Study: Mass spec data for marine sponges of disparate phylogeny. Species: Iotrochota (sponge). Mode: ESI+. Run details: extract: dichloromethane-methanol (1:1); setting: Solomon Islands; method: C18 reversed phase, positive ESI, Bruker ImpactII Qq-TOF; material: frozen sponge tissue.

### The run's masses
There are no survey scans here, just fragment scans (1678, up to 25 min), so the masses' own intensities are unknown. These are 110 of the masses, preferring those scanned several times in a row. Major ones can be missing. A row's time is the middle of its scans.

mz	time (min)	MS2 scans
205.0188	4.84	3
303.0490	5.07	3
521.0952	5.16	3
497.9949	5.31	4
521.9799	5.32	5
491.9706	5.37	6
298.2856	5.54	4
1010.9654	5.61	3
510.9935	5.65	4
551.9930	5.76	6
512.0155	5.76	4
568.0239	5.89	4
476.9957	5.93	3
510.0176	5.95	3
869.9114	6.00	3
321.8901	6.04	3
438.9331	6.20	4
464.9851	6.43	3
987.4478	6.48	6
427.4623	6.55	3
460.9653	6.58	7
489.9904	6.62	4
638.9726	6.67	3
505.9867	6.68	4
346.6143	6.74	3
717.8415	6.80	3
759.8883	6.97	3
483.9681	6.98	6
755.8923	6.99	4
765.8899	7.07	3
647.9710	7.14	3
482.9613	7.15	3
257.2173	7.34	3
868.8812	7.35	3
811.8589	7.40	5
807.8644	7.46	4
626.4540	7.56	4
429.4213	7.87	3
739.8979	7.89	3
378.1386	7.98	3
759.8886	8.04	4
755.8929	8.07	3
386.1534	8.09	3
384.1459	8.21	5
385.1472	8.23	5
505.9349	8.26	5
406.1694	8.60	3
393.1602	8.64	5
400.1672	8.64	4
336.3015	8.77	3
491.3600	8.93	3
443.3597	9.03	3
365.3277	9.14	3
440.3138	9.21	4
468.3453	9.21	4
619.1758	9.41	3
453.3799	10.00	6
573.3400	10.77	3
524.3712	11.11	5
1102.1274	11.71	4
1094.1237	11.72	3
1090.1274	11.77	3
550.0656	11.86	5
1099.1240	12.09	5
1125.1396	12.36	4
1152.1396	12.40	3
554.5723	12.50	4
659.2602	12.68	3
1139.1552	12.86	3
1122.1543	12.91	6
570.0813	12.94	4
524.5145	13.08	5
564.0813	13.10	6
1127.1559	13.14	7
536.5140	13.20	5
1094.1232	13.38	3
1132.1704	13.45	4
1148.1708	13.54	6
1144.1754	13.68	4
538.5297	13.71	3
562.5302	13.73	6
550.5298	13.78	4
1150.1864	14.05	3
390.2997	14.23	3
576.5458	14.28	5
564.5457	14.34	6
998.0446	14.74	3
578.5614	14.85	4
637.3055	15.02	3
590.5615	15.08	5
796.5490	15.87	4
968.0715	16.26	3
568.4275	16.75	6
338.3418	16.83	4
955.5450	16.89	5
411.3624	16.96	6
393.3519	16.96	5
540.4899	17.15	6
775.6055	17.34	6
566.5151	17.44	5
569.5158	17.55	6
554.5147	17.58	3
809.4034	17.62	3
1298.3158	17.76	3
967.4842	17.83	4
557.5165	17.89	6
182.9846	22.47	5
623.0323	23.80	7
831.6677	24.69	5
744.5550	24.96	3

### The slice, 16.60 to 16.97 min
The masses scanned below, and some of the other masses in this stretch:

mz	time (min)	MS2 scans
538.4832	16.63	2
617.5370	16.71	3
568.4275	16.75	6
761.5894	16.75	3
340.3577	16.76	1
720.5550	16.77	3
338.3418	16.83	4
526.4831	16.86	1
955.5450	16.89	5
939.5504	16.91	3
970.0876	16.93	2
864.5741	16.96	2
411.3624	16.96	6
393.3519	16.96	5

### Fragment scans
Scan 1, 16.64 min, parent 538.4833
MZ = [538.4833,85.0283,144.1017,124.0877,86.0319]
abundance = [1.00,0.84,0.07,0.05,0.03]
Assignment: The ion is C33H64NO4+. Class: Fatty Acyls.
Annotated peaks: 85.0283 C4H5O2+; 144.1017 C7H14NO2+; 538.4833 precursor

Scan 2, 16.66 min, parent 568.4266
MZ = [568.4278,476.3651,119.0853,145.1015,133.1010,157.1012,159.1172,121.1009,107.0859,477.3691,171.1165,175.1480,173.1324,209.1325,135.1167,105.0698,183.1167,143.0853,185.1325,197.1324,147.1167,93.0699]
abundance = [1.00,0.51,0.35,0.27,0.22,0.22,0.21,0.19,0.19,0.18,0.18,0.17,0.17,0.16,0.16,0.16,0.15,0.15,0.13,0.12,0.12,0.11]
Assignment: By mass alone: 173.1324 C13H17+, 171.1165 C13H15+, 159.1172 C12H15+, 157.1012 C12H13+, 147.1167 C11H15+, 145.1015 C11H13+, 143.0853 C11H11+, 135.1167 C10H15+, 133.1010 C10H13+, 121.1009 C9H13+, 119.0853 C9H11+, 107.0859 C8H11+, 105.0698 C8H9+, 93.0699 C7H9+. Formula candidates: C38H54N3O+, score 0.13. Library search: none.

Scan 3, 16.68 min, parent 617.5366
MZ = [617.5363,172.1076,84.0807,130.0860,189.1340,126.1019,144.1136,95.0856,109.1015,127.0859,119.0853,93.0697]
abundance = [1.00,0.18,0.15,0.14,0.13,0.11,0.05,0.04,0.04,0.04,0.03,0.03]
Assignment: By mass alone: 126.1019 C6H12N3+, 119.0853 C9H11+, 109.1015 C8H13+, 95.0856 C7H11+, 93.0697 C7H9+, 84.0807 C5H10N+. Often a marker: 84.0807 (lysine or pipecolate immonium); isomers are possible. Formula candidates: C37H69N4O3+, score 0.14. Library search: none.

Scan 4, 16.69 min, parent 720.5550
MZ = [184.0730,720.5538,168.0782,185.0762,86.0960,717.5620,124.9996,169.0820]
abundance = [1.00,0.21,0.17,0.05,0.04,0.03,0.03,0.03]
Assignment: Lipid: PC 31:0 (C39H78NO8P, [M+H]+).
Annotated peaks: 168.0782 C5H15NO3P+; 184.0730 C5H15NO4P+; 720.5538 precursor

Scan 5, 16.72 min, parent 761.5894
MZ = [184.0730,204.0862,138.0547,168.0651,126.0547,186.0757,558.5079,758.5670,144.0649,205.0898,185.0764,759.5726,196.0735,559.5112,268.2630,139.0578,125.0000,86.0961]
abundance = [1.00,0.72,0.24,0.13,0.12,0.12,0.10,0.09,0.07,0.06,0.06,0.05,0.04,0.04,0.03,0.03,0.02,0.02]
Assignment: Neutral losses: C8H13NO5 to 558.5079. By mass alone: 144.0649 C6H10NO3+. Formula: undetermined. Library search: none.

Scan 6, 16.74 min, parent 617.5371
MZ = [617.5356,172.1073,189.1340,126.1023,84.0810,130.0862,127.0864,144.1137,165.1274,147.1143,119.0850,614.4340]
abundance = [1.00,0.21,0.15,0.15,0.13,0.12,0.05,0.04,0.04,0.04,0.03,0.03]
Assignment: By mass alone: 172.1073 C7H14N3O2+, 165.1274 C11H17O+, 130.0862 C6H12NO2+, 127.0864 C6H11N2O+, 126.1023 C6H12N3+, 119.0850 C9H11+, 84.0810 C5H10N+. Often a marker: 84.0810 (lysine or pipecolate immonium); isomers are possible. Formula candidates: C37H69N4O3+, score 0.12. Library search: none.

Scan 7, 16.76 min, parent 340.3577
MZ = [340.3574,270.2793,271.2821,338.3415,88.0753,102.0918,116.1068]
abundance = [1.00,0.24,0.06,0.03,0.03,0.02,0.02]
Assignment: [M+H]+ of C22H45NO; a weak lead is amylamine-C17:0, CCCCCCCCCCCCCCCCC(=O)NCCCCC or something close to it. Class: Fatty Acyls.
Annotated peaks: 88.0753 C4H10NO+; 102.0918 C5H12NO+; 116.1068 C6H14NO+; 270.2793 C17H36NO+ loss of C5H10; 340.3574 precursor

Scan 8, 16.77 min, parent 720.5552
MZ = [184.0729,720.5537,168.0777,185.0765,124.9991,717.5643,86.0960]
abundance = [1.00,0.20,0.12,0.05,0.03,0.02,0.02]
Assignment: Fragments are those of a phosphatidylcholine. Mass fits PC 31:0, C39H78NO8P, as [M+H]+.
Annotated peaks: 168.0777 C5H15NO3P+; 184.0729 C5H15NO4P+; 720.5537 precursor

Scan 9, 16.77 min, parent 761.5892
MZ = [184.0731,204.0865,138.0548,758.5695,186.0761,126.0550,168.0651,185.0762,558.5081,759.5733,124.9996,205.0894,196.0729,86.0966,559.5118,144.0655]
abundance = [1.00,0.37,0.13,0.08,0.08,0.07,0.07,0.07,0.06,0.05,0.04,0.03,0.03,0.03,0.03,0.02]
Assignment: By mass alone: 138.0548 C7H8NO2+, 126.0550 C6H8NO2+. Formula: undetermined. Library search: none.

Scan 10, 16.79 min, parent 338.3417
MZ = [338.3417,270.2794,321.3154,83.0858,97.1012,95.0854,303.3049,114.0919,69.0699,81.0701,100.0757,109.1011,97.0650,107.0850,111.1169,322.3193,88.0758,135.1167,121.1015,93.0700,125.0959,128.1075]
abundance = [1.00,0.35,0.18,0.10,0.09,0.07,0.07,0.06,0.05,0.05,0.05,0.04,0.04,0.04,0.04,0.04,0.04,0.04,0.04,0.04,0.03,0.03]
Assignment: Ion C22H44NO+, likely [M+H]+ of C22H43NO; structure open.
Annotated peaks: 69.0699 C5H9+; 81.0701 C6H9+; 83.0858 C6H11+; 88.0758 C4H10NO+; 93.0700 C7H9+; 95.0854 C7H11+; 97.0650 C6H9O+; 97.1012 C7H13+; 100.0757 C5H10NO+; 107.0850 C8H11+; 109.1011 C8H13+; 111.1169 C8H15+; 114.0919 C6H12NO+; 121.1015 C9H13+; 125.0959 C8H13O+; 128.1075 C7H14NO+; 135.1167 C10H15+; 270.2794 C17H36NO+ loss of C5H8; 303.3049 C22H39+ loss of H2O + NH3; 321.3154 C22H41O+ loss of NH3; 338.3417 precursor

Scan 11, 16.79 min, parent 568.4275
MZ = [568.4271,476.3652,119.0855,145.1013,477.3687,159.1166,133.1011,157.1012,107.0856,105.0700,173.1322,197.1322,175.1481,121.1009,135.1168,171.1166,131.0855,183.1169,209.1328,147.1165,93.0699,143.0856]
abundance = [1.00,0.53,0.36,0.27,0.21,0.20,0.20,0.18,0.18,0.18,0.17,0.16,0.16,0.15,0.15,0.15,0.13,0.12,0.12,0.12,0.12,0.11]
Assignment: By mass alone: 173.1322 C13H17+, 171.1166 C13H15+, 159.1166 C12H15+, 157.1012 C12H13+, 147.1165 C11H15+, 145.1013 C11H13+, 143.0856 C11H11+, 135.1168 C10H15+, 133.1011 C10H13+, 131.0855 C10H11+, 121.1009 C9H13+, 119.0855 C9H11+, 107.0856 C8H11+, 105.0700 C8H9+, 93.0699 C7H9+. Formula: undetermined. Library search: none.

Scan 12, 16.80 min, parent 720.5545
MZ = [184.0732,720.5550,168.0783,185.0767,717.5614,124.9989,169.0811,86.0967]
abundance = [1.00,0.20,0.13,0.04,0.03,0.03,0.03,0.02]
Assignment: Level 3: PC 31:0 | C39H78NO8P | [M+H]+.
Annotated peaks: 168.0783 C5H15NO3P+; 184.0732 C5H15NO4P+; 720.5550 precursor

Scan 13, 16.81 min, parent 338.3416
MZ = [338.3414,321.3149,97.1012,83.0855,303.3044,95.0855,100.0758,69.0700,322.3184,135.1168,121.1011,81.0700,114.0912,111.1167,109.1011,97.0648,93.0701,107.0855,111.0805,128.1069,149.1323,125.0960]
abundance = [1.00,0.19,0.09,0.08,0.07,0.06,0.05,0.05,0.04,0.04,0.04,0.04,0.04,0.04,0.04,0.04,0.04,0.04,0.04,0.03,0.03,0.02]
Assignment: Ion C22H44NO+, likely [M+H]+ of C22H43NO; structure open. Class: Fatty Acyls.
Annotated peaks: 69.0700 C5H9+; 81.0700 C6H9+; 83.0855 C6H11+; 93.0701 C7H9+; 95.0855 C7H11+; 97.0648 C6H9O+; 97.1012 C7H13+; 100.0758 C5H10NO+; 107.0855 C8H11+; 109.1011 C8H13+; 111.0805 C7H11O+; 111.1167 C8H15+; 114.0912 C6H12NO+; 121.1011 C9H13+; 125.0960 C8H13O+; 128.1069 C7H14NO+; 135.1168 C10H15+; 149.1323 C11H17+; 303.3044 C22H39+ loss of H2O + NH3; 321.3149 C22H41O+ loss of NH3; 338.3414 precursor

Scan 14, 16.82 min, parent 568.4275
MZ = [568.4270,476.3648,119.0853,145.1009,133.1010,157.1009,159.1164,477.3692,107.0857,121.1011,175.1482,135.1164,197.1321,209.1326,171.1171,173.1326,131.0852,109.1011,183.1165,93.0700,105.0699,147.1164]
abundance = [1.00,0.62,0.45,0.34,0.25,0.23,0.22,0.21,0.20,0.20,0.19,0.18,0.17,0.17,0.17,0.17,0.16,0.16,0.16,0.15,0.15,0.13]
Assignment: By mass alone: 173.1326 C13H17+, 171.1171 C13H15+, 159.1164 C12H15+, 157.1009 C12H13+, 147.1164 C11H15+, 145.1009 C11H13+, 135.1164 C10H15+, 133.1010 C10H13+, 131.0852 C10H11+, 121.1011 C9H13+, 119.0853 C9H11+, 109.1011 C8H13+, 107.0857 C8H11+, 105.0699 C8H9+, 93.0700 C7H9+. Formula candidates: C36H59NO2P+, score 0.14. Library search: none.

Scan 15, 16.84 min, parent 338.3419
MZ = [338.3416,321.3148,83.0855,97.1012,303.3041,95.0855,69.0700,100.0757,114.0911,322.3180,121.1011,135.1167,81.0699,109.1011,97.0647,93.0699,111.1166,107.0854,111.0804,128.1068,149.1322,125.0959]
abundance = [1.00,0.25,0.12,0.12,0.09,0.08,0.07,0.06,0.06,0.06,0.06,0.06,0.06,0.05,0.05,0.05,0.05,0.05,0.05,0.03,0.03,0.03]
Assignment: Ion C22H44NO+, likely [M+H]+ of C22H43NO; structure open. Class: Fatty Acyls.
Annotated peaks: 69.0700 C5H9+; 81.0699 C6H9+; 83.0855 C6H11+; 93.0699 C7H9+; 95.0855 C7H11+; 97.0647 C6H9O+; 97.1012 C7H13+; 100.0757 C5H10NO+; 107.0854 C8H11+; 109.1011 C8H13+; 111.0804 C7H11O+; 111.1166 C8H15+; 114.0911 C6H12NO+; 121.1011 C9H13+; 125.0959 C8H13O+; 128.1068 C7H14NO+; 135.1167 C10H15+; 149.1322 C11H17+; 303.3041 C22H39+ loss of H2O + NH3; 321.3148 C22H41O+ loss of NH3; 338.3416 precursor

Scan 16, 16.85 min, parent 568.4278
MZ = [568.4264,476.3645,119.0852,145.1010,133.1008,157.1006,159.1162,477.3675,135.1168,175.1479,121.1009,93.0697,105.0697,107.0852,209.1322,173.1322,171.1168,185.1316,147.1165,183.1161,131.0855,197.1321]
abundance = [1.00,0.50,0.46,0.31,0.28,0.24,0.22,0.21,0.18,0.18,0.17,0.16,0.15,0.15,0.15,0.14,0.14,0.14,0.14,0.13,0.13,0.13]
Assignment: By mass alone: 173.1322 C13H17+, 171.1168 C13H15+, 159.1162 C12H15+, 157.1006 C12H13+, 147.1165 C11H15+, 145.1010 C11H13+, 135.1168 C10H15+, 133.1008 C10H13+, 131.0855 C10H11+, 121.1009 C9H13+, 119.0852 C9H11+, 107.0852 C8H11+, 105.0697 C8H9+, 93.0697 C7H9+. Formula: undetermined. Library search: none.

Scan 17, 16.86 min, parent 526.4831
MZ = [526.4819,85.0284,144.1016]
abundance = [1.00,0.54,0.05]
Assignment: The ion is C32H64NO4+. Class: Fatty Acyls.
Annotated peaks: 85.0284 C4H5O2+; 144.1016 C7H14NO2+; 526.4819 precursor

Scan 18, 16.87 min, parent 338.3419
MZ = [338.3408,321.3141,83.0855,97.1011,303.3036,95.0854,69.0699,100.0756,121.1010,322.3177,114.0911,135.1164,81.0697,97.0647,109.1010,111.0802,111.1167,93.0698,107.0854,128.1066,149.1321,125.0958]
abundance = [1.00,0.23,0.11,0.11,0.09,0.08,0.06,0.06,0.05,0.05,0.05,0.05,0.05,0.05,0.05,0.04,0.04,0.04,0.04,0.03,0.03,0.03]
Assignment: Ion C22H44NO+, likely [M+H]+ of C22H43NO; structure open. Class: Fatty Acyls.
Annotated peaks: 69.0699 C5H9+; 81.0697 C6H9+; 83.0855 C6H11+; 93.0698 C7H9+; 95.0854 C7H11+; 97.0647 C6H9O+; 97.1011 C7H13+; 100.0756 C5H10NO+; 107.0854 C8H11+; 109.1010 C8H13+; 111.0802 C7H11O+; 111.1167 C8H15+; 114.0911 C6H12NO+; 121.1010 C9H13+; 125.0958 C8H13O+; 128.1066 C7H14NO+; 135.1164 C10H15+; 149.1321 C11H17+; 303.3036 C22H39+ loss of H2O + NH3; 321.3141 C22H41O+ loss of NH3; 338.3408 precursor

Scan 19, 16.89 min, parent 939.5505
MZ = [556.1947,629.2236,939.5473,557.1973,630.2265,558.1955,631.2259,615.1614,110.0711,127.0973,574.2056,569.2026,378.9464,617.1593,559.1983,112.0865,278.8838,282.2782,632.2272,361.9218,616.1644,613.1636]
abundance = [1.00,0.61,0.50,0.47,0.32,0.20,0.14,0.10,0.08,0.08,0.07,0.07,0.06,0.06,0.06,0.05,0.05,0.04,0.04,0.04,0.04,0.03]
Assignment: By mass alone: 127.0973 C5H11N4+, 112.0865 C5H10N3+. Formula: undetermined. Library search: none.

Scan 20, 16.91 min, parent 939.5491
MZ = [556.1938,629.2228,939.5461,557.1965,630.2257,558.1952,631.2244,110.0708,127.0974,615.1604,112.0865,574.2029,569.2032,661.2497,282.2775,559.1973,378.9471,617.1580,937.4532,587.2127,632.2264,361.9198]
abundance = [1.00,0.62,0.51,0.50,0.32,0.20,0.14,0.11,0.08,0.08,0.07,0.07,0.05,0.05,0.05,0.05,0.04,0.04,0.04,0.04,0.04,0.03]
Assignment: By mass alone: 127.0974 C5H11N4+, 112.0865 C5H10N3+, 110.0708 C5H8N3+. Formula: undetermined. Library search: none.

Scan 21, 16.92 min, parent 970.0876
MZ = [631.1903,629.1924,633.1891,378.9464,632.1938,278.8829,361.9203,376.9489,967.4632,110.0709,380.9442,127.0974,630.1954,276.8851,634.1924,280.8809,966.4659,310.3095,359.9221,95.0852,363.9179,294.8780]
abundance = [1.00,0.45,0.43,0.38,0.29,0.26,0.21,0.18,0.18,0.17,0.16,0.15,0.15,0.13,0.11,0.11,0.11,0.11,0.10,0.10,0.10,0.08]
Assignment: By mass alone: 127.0974 C5H11N4+, 110.0709 C5H8N3+, 95.0852 C7H11+. Often a marker: 110.0709 (histidine immonium); isomers are possible. Formula: undetermined. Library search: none.

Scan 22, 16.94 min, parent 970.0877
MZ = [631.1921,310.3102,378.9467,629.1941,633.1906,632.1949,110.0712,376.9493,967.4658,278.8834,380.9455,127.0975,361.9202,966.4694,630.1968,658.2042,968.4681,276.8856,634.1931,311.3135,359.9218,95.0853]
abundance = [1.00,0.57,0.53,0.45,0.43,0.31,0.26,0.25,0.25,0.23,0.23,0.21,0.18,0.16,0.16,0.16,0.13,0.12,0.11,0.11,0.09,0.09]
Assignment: By mass alone: 127.0975 C5H11N4+, 95.0853 C7H11+. Formula: undetermined. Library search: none.

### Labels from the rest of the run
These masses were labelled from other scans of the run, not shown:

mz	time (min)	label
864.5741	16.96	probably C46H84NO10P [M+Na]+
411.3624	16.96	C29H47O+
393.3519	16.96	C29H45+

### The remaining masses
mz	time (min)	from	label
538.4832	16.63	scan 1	C33H64NO4+
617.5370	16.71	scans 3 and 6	unassigned
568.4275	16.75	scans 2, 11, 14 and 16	unassigned
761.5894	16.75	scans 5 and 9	unassigned
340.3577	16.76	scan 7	tentatively amylamine-C17:0 or an isomer, C22H45NO [M+H]+
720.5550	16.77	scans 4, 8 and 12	PC 31:0, C39H78NO8P [M+H]+
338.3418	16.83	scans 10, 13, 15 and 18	probably C22H43NO [M+H]+
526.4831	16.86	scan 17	C32H64NO4+
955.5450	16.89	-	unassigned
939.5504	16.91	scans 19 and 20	unassigned
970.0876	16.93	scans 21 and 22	unassigned